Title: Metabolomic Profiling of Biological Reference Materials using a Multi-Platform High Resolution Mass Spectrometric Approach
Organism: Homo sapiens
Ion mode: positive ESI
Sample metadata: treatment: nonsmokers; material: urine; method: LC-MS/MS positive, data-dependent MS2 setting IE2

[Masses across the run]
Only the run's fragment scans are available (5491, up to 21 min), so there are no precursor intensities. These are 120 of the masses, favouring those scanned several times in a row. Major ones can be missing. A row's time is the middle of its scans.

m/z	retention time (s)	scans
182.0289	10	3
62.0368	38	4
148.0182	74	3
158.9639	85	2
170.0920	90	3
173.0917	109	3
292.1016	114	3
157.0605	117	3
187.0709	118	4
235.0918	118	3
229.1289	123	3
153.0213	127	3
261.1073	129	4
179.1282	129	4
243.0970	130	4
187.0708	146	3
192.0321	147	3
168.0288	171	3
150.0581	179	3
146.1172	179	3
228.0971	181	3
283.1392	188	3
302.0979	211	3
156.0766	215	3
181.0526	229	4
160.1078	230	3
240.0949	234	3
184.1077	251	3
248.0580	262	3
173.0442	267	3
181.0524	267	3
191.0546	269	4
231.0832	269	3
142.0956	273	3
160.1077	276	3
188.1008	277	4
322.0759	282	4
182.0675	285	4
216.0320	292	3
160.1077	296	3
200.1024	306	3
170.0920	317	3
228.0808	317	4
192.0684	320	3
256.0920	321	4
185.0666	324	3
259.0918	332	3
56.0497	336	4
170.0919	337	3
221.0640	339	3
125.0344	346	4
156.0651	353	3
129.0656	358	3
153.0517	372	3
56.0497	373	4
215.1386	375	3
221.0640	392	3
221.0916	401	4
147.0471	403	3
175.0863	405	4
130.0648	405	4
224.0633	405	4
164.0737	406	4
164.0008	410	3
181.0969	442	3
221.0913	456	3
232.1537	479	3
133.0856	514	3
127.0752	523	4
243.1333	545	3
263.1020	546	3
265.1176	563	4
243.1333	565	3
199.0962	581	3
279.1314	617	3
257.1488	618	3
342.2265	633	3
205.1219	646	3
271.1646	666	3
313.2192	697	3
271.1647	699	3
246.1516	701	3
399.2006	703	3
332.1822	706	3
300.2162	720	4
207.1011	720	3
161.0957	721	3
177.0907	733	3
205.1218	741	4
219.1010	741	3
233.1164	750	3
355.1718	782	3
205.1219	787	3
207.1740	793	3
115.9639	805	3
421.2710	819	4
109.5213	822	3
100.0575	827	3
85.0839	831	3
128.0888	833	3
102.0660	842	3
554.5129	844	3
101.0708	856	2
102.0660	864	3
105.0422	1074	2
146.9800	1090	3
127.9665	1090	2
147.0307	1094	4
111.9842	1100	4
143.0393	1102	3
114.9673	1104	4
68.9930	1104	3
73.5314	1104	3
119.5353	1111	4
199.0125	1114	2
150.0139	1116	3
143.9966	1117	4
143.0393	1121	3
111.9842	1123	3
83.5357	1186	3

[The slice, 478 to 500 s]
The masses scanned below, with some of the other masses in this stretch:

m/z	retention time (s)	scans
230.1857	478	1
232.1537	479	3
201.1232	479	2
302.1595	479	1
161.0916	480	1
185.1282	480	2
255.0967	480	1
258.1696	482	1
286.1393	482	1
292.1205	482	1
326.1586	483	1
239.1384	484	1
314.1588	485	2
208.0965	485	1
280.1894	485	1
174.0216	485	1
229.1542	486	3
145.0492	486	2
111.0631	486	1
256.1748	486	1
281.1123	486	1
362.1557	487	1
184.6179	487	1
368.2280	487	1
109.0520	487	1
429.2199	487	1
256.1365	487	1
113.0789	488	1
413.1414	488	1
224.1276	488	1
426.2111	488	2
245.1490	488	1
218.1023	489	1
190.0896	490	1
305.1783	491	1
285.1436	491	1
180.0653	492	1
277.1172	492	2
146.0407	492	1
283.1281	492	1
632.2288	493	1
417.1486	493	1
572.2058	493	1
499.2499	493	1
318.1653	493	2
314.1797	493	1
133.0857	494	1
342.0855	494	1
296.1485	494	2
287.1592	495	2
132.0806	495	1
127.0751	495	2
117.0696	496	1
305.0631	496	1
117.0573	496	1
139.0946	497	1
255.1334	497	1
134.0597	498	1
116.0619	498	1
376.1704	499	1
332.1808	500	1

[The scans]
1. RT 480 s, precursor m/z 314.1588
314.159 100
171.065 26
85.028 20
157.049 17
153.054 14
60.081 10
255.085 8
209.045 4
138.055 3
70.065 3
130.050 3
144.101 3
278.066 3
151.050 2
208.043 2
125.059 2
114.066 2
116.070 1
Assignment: Tentatively the lipid CAR 8:3;O2 (C15H23NO6, [M+H]+).
Fragment ions:
m/z 60.081 C3H10N+
m/z 70.065 C4H8N+
m/z 85.028 C4H5O2+
m/z 116.070 C5H10NO2+ (loss of C10H14O4)
m/z 125.059 C7H9O2+ (loss of C8H15NO4)
m/z 130.050 C5H8NO3+ (loss of C10H16O3)
m/z 138.055 C7H8NO2+ (loss of C8H16O4)
m/z 144.101 C7H14NO2+ (loss of C8H10O4)
m/z 153.054 C8H9O3+ (loss of C7H15NO3)
m/z 157.049 C7H9O4+ (loss of C8H15NO2)
m/z 171.065 C8H11O4+ (loss of C7H13NO2)
m/z 255.085 C12H15O6+ (loss of C3H9N)
m/z 314.159 C15H24NO6+ precursor

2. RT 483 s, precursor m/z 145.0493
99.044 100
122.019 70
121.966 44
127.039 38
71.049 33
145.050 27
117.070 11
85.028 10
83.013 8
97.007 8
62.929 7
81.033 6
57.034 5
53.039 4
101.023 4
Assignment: Ion formula C6H9O4+; adduct and structure open.
Fragment ions:
m/z 53.039 C4H5+ (loss of C2H4O4)
m/z 57.034 C3H5O+ (loss of C3H4O3)
m/z 71.049 C4H7O+ (loss of C2H2O3)
m/z 81.033 C5H5O+ (loss of CH2O2 + H2O)
m/z 83.013 C4H3O2+ (loss of C2H6O2)
m/z 85.028 C4H5O2+ (loss of C2H4O2)
m/z 99.044 C5H7O2+ (loss of CH2O2)
m/z 101.023 C4H5O3+ (loss of C2H4O)
m/z 127.039 C6H7O3+ (loss of H2O)
m/z 145.050 C6H9O4+ precursor

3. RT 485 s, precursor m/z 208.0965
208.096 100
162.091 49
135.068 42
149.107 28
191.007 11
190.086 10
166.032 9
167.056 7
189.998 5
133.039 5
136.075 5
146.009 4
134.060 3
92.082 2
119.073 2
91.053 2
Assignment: Likely formula C11H13NO3 ([M+H]+, ion C11H14NO3+).
Fragment ions:
m/z 91.053 C7H7+ (loss of C4H7NO3)
m/z 134.060 C8H8NO+ (loss of C3H6O2)
m/z 135.068 C8H9NO+•
m/z 136.075 C8H10NO+ (loss of C3H4O2)
m/z 162.091 C10H12NO+ (loss of CH2O2)
m/z 190.086 C11H12NO2+ (loss of H2O)
m/z 208.096 C11H14NO3+ precursor

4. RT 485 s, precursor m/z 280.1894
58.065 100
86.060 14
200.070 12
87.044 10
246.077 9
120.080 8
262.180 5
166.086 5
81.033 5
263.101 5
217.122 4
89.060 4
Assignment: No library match. Formula candidates: C16H26NO3+ 0.74. If C16H26NO3+: peaks explained: 262.180 C16H24NO2+, 217.122 C14H17O2+, 166.086 C9H12NO2+, 120.080 C8H10N+, 87.044 C4H7O2+, 86.060 C4H8NO+, 81.033 C5H5O+, 58.065 C3H8N+.

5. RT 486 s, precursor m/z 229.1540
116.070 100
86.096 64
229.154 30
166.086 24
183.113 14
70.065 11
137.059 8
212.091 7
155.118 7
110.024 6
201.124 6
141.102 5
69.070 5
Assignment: Likely formula C11H20N2O3 ([M+H]+, ion C11H21N2O3+). Class: Carboxylic acids and derivatives.
Ranked candidates for C11H20N2O3 [M+H]+:
H-Ile-Pro-OH, CCC(C)C(N)C(=O)N1CCCC1C(=O)O (0.16)
Leucylproline, CC(C)CC(N)C(=O)N1CCCC1C(=O)O (0.07)
none of these (0.77)
Fragment ions:
m/z 69.070 C5H9+ (loss of C6H12N2O3)
m/z 70.065 C4H8N+ (loss of C7H13NO3)
m/z 86.096 C5H12N+ (loss of C6H9NO3)
m/z 110.024 C5H4NO2+
m/z 116.070 C5H10NO2+ (loss of C6H11NO)
m/z 137.059 C8H9O2+
m/z 141.102 C7H13N2O+ (loss of C4H8O2)
m/z 155.118 C8H15N2O+ (loss of C3H6O2)
m/z 166.086 C9H12NO2+
m/z 183.113 C9H15N2O2+ (loss of C2H6O)
m/z 201.124 C9H17N2O3+ (loss of C2H4)
m/z 229.154 C11H21N2O3+ precursor

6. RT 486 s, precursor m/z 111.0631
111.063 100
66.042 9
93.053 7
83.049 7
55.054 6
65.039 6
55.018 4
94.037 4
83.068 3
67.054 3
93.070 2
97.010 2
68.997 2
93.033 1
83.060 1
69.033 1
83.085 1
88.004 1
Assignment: Tentative composition C6H8NO+. What was isolated is the M+1 isotope of that ion.

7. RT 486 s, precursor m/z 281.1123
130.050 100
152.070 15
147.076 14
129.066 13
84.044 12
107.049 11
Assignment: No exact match. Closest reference: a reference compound, NC(=O)CCC(NC(=O)CCc1ccccc1)C(=O)O ([M+H]+ 279.1339), shifted by +1.9793 (+O -CH2). Ion C13H17N2O5+, neutral C13H16N2O5.
Fragment ions:
m/z 84.044 C4H6NO+ (loss of C9H11NO4)
m/z 107.049 C7H7O+ (loss of C6H10N2O4)
m/z 129.066 C5H9N2O2+ (loss of C8H8O3)
m/z 130.050 C5H8NO3+ (loss of C8H9NO2)
m/z 147.076 C5H11N2O3+ (loss of C8H6O2)
m/z 152.070 C8H10NO2+ (loss of C5H7NO3)

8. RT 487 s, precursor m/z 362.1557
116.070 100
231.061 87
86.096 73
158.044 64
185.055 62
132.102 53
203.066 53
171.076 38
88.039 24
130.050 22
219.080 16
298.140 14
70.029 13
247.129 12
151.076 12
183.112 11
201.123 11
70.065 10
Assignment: Likely formula C14H23N3O8 ([M+H]+, ion C14H24N3O8+). Class: Polypeptides.
Ranked candidates for C14H23N3O8 [M+H]+:
Asp-Asp-Leu, CC(C)CC(NC(=O)C(CC(=O)O)NC(=O)C(N)CC(=O)O)C(=O)O (0.14)
Asp-Asp-Ile, CCC(C)C(NC(=O)C(CC(=O)O)NC(=O)C(N)CC(=O)O)C(=O)O (0.13)
none of these (0.73)
Fragment ions:
m/z 70.029 C3H4NO+
m/z 70.065 C4H8N+
m/z 86.096 C5H12N+
m/z 88.039 C3H6NO2+
m/z 116.070 C5H10NO2+
m/z 130.050 C5H8NO3+
m/z 132.102 C6H14NO2+
m/z 151.076 C9H11O2+
m/z 158.044 C6H8NO4+
m/z 171.076 C7H11N2O3+ (loss of C7H13NO5)
m/z 183.112 C9H15N2O2+ (loss of C5H9NO6)
m/z 185.055 C7H9N2O4+ (loss of C7H15NO4)
m/z 201.123 C9H17N2O3+ (loss of C5H7NO5)
m/z 203.066 C7H11N2O5+ (loss of C7H13NO3)
m/z 231.061 C8H11N2O6+ (loss of C6H13NO2)
m/z 247.129 C10H19N2O5+ (loss of C4H5NO3)
m/z 298.140 C13H20N3O5+ (loss of CH2O2 + H2O)

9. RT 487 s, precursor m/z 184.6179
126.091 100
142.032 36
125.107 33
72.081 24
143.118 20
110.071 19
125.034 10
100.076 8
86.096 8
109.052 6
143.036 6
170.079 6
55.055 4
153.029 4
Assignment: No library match. No confident formula.

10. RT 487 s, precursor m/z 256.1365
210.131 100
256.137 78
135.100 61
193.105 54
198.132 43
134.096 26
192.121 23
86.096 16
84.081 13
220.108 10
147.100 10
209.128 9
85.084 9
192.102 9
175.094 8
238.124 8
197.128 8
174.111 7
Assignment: Likely formula C13H21NO2S ([M+H]+, ion C13H22NO2S+).
Fragment ions:
m/z 84.081 C5H10N+ (loss of C8H12O2S)
m/z 86.096 C5H12N+ (loss of C8H10O2S)
m/z 134.096 C9H12N+ (loss of C4H10O2S)
m/z 192.102 C11H14NO2+
m/z 198.132 C11H20NS+ (loss of C2H2O2)
m/z 210.131 C12H20NS+ (loss of CH2O2)
m/z 256.137 C13H22NO2S+ precursor

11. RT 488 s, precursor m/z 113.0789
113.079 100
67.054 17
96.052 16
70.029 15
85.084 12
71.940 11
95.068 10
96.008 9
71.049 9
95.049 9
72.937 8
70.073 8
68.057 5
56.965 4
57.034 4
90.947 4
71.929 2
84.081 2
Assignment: Tentative composition C6H10NO+. What was isolated is the M+1 isotope of that ion.

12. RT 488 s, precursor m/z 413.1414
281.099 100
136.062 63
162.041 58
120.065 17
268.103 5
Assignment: [M+H]+ of C15H20N6O8. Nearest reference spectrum N6-Threonylcarbamoyladenosine, CC(O)C(NC(=O)Nc1ncnc2c1ncn2C1OC(CO)C(O)C1O)C(=O)O; the fit is partial, so an isomer is as likely. Class: Purine nucleosides.
Fragment ions:
m/z 120.065 C4H10NO3+
m/z 136.062 C5H6N5+
m/z 162.041 C6H4N5O+
m/z 281.099 C10H13N6O4+ (loss of C5H8O4)

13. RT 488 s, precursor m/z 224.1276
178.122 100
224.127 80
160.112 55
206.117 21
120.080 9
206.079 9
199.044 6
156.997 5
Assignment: C12H17NO3, [M+H]+, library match (level 2). SMILES CC(O)CNC(Cc1ccccc1)C(=O)O Isomers are not excluded.
Fragment ions:
m/z 120.080 C8H10N+ phenylalanine immonium
m/z 160.112 C11H14N+ (loss of CH2O2 + H2O)
m/z 178.122 C11H16NO+ (loss of CH2O2)
m/z 206.117 C12H16NO2+ (loss of H2O)
m/z 224.127 C12H18NO3+ precursor

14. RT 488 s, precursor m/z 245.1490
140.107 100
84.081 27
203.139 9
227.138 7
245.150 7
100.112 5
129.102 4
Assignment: Likely formula C11H20N2O4 ([M+H]+, ion C11H21N2O4+). Class: Carboxylic acids and derivatives.
Ranked candidates for C11H20N2O4 [M+H]+:
2-acetamido-6-(propanoylamino)hexanoic acid, CCC(=O)NCCCCC(NC(C)=O)C(=O)O (in silico) (0.22)
none of these (0.78)
Fragment ions:
m/z 84.081 C5H10N+ (loss of C6H11NO4)
m/z 100.112 C6H14N+ (loss of C5H7NO4)
m/z 129.102 C6H13N2O+ (loss of C5H8O3)
m/z 140.107 C8H14NO+ (loss of C3H7NO3)
m/z 203.139 C9H19N2O3+ (loss of C2H2O)
m/z 227.138 C11H19N2O3+ (loss of H2O)
m/z 245.150 C11H21N2O4+ precursor

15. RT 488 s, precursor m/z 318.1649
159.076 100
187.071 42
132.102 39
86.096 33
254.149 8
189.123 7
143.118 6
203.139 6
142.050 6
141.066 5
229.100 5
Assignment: Likely formula C13H23N3O6 ([M+H]+, ion C13H24N3O6+). Class: Polypeptides.
Ranked candidates for C13H23N3O6 [M+H]+:
Asp-Ala-Leu, CC(C)CC(NC(=O)C(C)NC(=O)C(N)CC(=O)O)C(=O)O (0.18)
Asp-Ala-Ile, CCC(C)C(NC(=O)C(C)NC(=O)C(N)CC(=O)O)C(=O)O (0.11)
none of these (0.71)
Fragment ions:
m/z 86.096 C5H12N+
m/z 132.102 C6H14NO2+ (loss of C7H10N2O4)
m/z 141.066 C6H9N2O2+ (loss of C7H15NO4)
m/z 142.050 C6H8NO3+ (loss of C7H16N2O3)
m/z 143.118 C7H15N2O+ (loss of C6H9NO5)
m/z 159.076 C6H11N2O3+ (loss of C7H13NO3)
m/z 187.071 C7H11N2O4+ (loss of C6H13NO2)
m/z 189.123 C8H17N2O3+ (loss of C5H7NO3)
m/z 203.139 C9H19N2O3+ (loss of C4H5NO3)
m/z 254.149 C12H20N3O3+ (loss of CH2O2 + H2O)

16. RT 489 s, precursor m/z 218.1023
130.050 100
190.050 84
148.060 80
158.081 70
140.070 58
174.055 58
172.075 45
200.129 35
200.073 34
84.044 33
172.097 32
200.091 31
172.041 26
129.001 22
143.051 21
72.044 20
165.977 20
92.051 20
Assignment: Ion formula C9H16NO5+; adduct and structure open.
Fragment ions:
m/z 72.044 C3H6NO+ (loss of C6H10O4)
m/z 84.044 C4H6NO+ (loss of C5H10O4)
m/z 130.050 C5H8NO3+ (loss of C4H8O2)
m/z 140.070 C7H10NO2+ (loss of C2H6O3)
m/z 148.060 C5H10NO4+ (loss of C4H6O)
m/z 158.081 C7H12NO3+ (loss of C2H4O2)
m/z 172.097 C8H14NO3+ (loss of CH2O2)
m/z 200.091 C9H14NO4+ (loss of H2O)

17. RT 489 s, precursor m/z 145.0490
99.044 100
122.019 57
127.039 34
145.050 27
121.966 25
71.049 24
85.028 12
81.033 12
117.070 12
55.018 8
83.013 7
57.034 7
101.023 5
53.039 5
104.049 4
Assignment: Ion formula C6H9O4+; adduct and structure open.
Fragment ions:
m/z 53.039 C4H5+ (loss of C2H4O4)
m/z 55.018 C3H3O+ (loss of C3H6O3)
m/z 57.034 C3H5O+ (loss of C3H4O3)
m/z 71.049 C4H7O+ (loss of C2H2O3)
m/z 81.033 C5H5O+ (loss of CH2O2 + H2O)
m/z 83.013 C4H3O2+ (loss of C2H6O2)
m/z 85.028 C4H5O2+ (loss of C2H4O2)
m/z 99.044 C5H7O2+ (loss of CH2O2)
m/z 101.023 C4H5O3+ (loss of C2H4O)
m/z 127.039 C6H7O3+ (loss of H2O)
m/z 145.050 C6H9O4+ precursor

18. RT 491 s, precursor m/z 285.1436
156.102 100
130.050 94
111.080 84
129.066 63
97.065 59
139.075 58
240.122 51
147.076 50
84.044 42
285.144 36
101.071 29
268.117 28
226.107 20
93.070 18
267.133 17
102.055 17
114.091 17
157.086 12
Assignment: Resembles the [M+H]+ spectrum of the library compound (CCCC=CC(=O)NC(CCC(N)=O)C(=O)O, m/z 243.1339); the precursor differs by +C2H2O. Formula C13H20N2O5, [M+H]+. The link is tentative.
Fragment ions:
m/z 84.044 C4H6NO+
m/z 97.065 C6H9O+ (loss of C7H12N2O4)
m/z 101.071 C4H9N2O+ (loss of C9H12O4)
m/z 102.055 C4H8NO2+ (loss of C9H13NO3)
m/z 111.080 C7H11O+ (loss of C6H10N2O4)
m/z 114.091 C6H12NO+ (loss of C7H9NO4)
m/z 129.066 C5H9N2O2+ (loss of C8H12O3)
m/z 130.050 C5H8NO3+ (loss of C8H13NO2)
m/z 139.075 C8H11O2+ (loss of C5H10N2O3)
m/z 147.076 C5H11N2O3+ (loss of C8H10O2)
m/z 156.102 C8H14NO2+ (loss of C5H7NO3)
m/z 226.107 C11H16NO4+ (loss of C2H5NO)
m/z 240.122 C12H18NO4+ (loss of CH3NO)
m/z 267.133 C13H19N2O4+ (loss of H2O)
m/z 268.117 C13H18NO5+ (loss of NH3)
m/z 285.144 C13H21N2O5+ precursor

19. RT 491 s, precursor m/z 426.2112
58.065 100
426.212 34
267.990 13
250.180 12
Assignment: [M+H]+ of C21H31NO8; a weak lead is O-Desmethyltramadol glucuronide, CN(C)CC1CCCCC1(O)c1cccc(OC2OC(C(=O)O)C(O)C(O)C2O)c1 or something close to it. Class: Organooxygen compounds.
Fragment ions:
m/z 58.065 C3H8N+
m/z 250.180 C15H24NO2+ (loss of C6H8O6)
m/z 426.212 C21H32NO8+ precursor

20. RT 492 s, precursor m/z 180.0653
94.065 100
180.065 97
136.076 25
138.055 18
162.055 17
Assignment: C9H9NO3, seen as [M+H]+. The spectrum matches 4-Acetamidobenzoic acid, CC(=O)Nc1ccc(C(=O)O)cc1 (MSI level 2). No standard was run, so an isomer is possible. Belongs to Benzene and substituted derivatives.
Fragment ions:
m/z 94.065 C6H8N+ (loss of C3H2O3)
m/z 136.076 C8H10NO+ (loss of CO2)
m/z 138.055 C7H8NO2+ (loss of C2H2O)
m/z 162.055 C9H8NO2+ (loss of H2O)
m/z 180.065 C9H10NO3+ precursor

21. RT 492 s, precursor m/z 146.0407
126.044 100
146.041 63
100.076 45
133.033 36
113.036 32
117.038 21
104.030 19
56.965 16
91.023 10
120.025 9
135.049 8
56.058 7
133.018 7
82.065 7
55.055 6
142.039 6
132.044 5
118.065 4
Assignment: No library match. No confident formula. Precursor loses C2H2O to 104.030.

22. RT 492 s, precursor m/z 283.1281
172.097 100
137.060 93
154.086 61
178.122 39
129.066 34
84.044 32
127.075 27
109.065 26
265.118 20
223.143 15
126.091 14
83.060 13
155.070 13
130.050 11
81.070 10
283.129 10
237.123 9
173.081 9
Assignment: Ion formula C13H19N2O5+; adduct and structure open. Class: Carboxylic acids and derivatives.
Fragment ions:
m/z 81.070 C6H9+
m/z 83.060 C4H7N2+
m/z 84.044 C4H6NO+ (loss of C9H13NO4)
m/z 109.065 C7H9O+ (loss of C6H10N2O4)
m/z 126.091 C7H12NO+ (loss of C6H7NO4)
m/z 127.075 C7H11O2+ (loss of C6H8N2O3)
m/z 129.066 C5H9N2O2+ (loss of C8H10O3)
m/z 130.050 C5H8NO3+ (loss of C8H11NO2)
m/z 137.060 C8H9O2+ (loss of C5H10N2O3)
m/z 154.086 C8H12NO2+ (loss of C5H7NO3)
m/z 155.070 C8H11O3+ (loss of C5H8N2O2)
m/z 172.097 C8H14NO3+ (loss of C5H5NO2)
m/z 173.081 C8H13O4+ (loss of C5H6N2O)
m/z 178.122 C11H16NO+ (loss of C2H3NO4)
m/z 237.123 C12H17N2O3+ (loss of CH2O2)
m/z 265.118 C13H17N2O4+ (loss of H2O)
m/z 283.129 C13H19N2O5+ precursor

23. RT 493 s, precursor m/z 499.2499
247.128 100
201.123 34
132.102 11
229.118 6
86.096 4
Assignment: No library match. No confident formula. Small ions: 132.102 C6H14NO2+.

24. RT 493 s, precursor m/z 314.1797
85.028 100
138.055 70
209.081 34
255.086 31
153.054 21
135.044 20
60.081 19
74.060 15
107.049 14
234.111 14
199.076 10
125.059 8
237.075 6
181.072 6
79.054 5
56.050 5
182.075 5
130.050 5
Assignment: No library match. No confident formula. Small ions: 153.054 C8H9O3+, 138.055 C7H8NO2+, 125.059 C7H9O2+, 107.049 C7H7O+, 85.028 C4H5O2+, 79.054 C6H7+, 74.060 C3H8NO+, 60.081 C3H10N+.

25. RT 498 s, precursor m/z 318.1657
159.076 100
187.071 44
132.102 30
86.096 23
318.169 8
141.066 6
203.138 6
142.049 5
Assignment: Likely formula C13H23N3O6 ([M+H]+, ion C13H24N3O6+). Class: Polypeptides.
Ranked candidates for C13H23N3O6 [M+H]+:
Asp-Ala-Leu, CC(C)CC(NC(=O)C(C)NC(=O)C(N)CC(=O)O)C(=O)O (0.18)
Asp-Ala-Ile, CCC(C)C(NC(=O)C(C)NC(=O)C(N)CC(=O)O)C(=O)O (0.11)
none of these (0.71)
Fragment ions:
m/z 86.096 C5H12N+
m/z 132.102 C6H14NO2+ (loss of C7H10N2O4)
m/z 141.066 C6H9N2O2+ (loss of C7H15NO4)
m/z 142.049 C6H8NO3+ (loss of C7H16N2O3)
m/z 159.076 C6H11N2O3+ (loss of C7H13NO3)
m/z 187.071 C7H11N2O4+ (loss of C6H13NO2)
m/z 203.138 C9H19N2O3+ (loss of C4H5NO3)
m/z 318.169 C13H24N3O6+ precursor

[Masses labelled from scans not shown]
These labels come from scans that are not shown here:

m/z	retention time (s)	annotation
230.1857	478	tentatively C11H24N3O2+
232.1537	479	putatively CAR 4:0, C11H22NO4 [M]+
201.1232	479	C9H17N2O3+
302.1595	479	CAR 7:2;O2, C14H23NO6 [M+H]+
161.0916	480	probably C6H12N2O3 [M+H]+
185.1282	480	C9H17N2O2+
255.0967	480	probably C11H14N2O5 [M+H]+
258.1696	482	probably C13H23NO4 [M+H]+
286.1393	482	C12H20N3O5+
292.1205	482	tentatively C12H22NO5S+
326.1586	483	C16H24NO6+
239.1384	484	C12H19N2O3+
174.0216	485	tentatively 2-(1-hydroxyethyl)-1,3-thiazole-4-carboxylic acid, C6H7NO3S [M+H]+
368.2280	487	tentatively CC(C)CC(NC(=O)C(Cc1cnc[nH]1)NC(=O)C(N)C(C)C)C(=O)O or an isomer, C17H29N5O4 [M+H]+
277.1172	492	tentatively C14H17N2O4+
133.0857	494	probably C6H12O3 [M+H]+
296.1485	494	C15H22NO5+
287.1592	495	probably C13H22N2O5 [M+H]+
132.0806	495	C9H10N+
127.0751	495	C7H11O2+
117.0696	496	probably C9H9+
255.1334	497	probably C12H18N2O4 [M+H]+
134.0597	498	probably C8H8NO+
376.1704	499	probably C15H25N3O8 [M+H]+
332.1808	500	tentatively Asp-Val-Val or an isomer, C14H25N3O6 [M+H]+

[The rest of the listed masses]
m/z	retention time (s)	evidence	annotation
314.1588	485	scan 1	tentatively CAR 8:3;O2, C15H23NO6 [M+H]+
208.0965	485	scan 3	probably C11H13NO3 [M+H]+
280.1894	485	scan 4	not assigned
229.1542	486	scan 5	probably C11H20N2O3 [M+H]+
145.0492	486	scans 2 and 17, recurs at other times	C6H9O4+ (perhaps background, or a peak's tail)
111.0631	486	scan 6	perhaps an isotope peak of C6H8NO+
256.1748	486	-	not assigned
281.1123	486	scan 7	probably C13H16N2O5 [M+H]+
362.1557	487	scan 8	probably C14H23N3O8 [M+H]+
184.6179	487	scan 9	not assigned
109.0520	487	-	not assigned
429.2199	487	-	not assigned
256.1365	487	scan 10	probably C13H21NO2S [M+H]+
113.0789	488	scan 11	perhaps an isotope peak of C6H10NO+
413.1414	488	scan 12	tentatively N6-Threonylcarbamoyladenosine or an isomer, C15H20N6O8 [M+H]+
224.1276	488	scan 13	putatively CC(O)CNC(Cc1ccccc1)C(=O)O, C12H17NO3 [M+H]+
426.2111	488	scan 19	tentatively O-Desmethyltramadol glucuronide or an isomer, C21H31NO8 [M+H]+
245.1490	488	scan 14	probably C11H20N2O4 [M+H]+
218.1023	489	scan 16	C9H16NO5+
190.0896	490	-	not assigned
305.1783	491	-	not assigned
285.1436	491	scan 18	probably C13H20N2O5 [M+H]+
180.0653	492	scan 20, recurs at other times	putatively 4-Acetamidobenzoic acid, C9H9NO3 [M+H]+ (perhaps background, or a peak's tail)
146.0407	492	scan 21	not assigned
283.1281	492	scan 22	C13H19N2O5+
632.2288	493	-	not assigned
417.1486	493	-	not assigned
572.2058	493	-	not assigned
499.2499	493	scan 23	not assigned
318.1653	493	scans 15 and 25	probably C13H23N3O6 [M+H]+
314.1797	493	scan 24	not assigned
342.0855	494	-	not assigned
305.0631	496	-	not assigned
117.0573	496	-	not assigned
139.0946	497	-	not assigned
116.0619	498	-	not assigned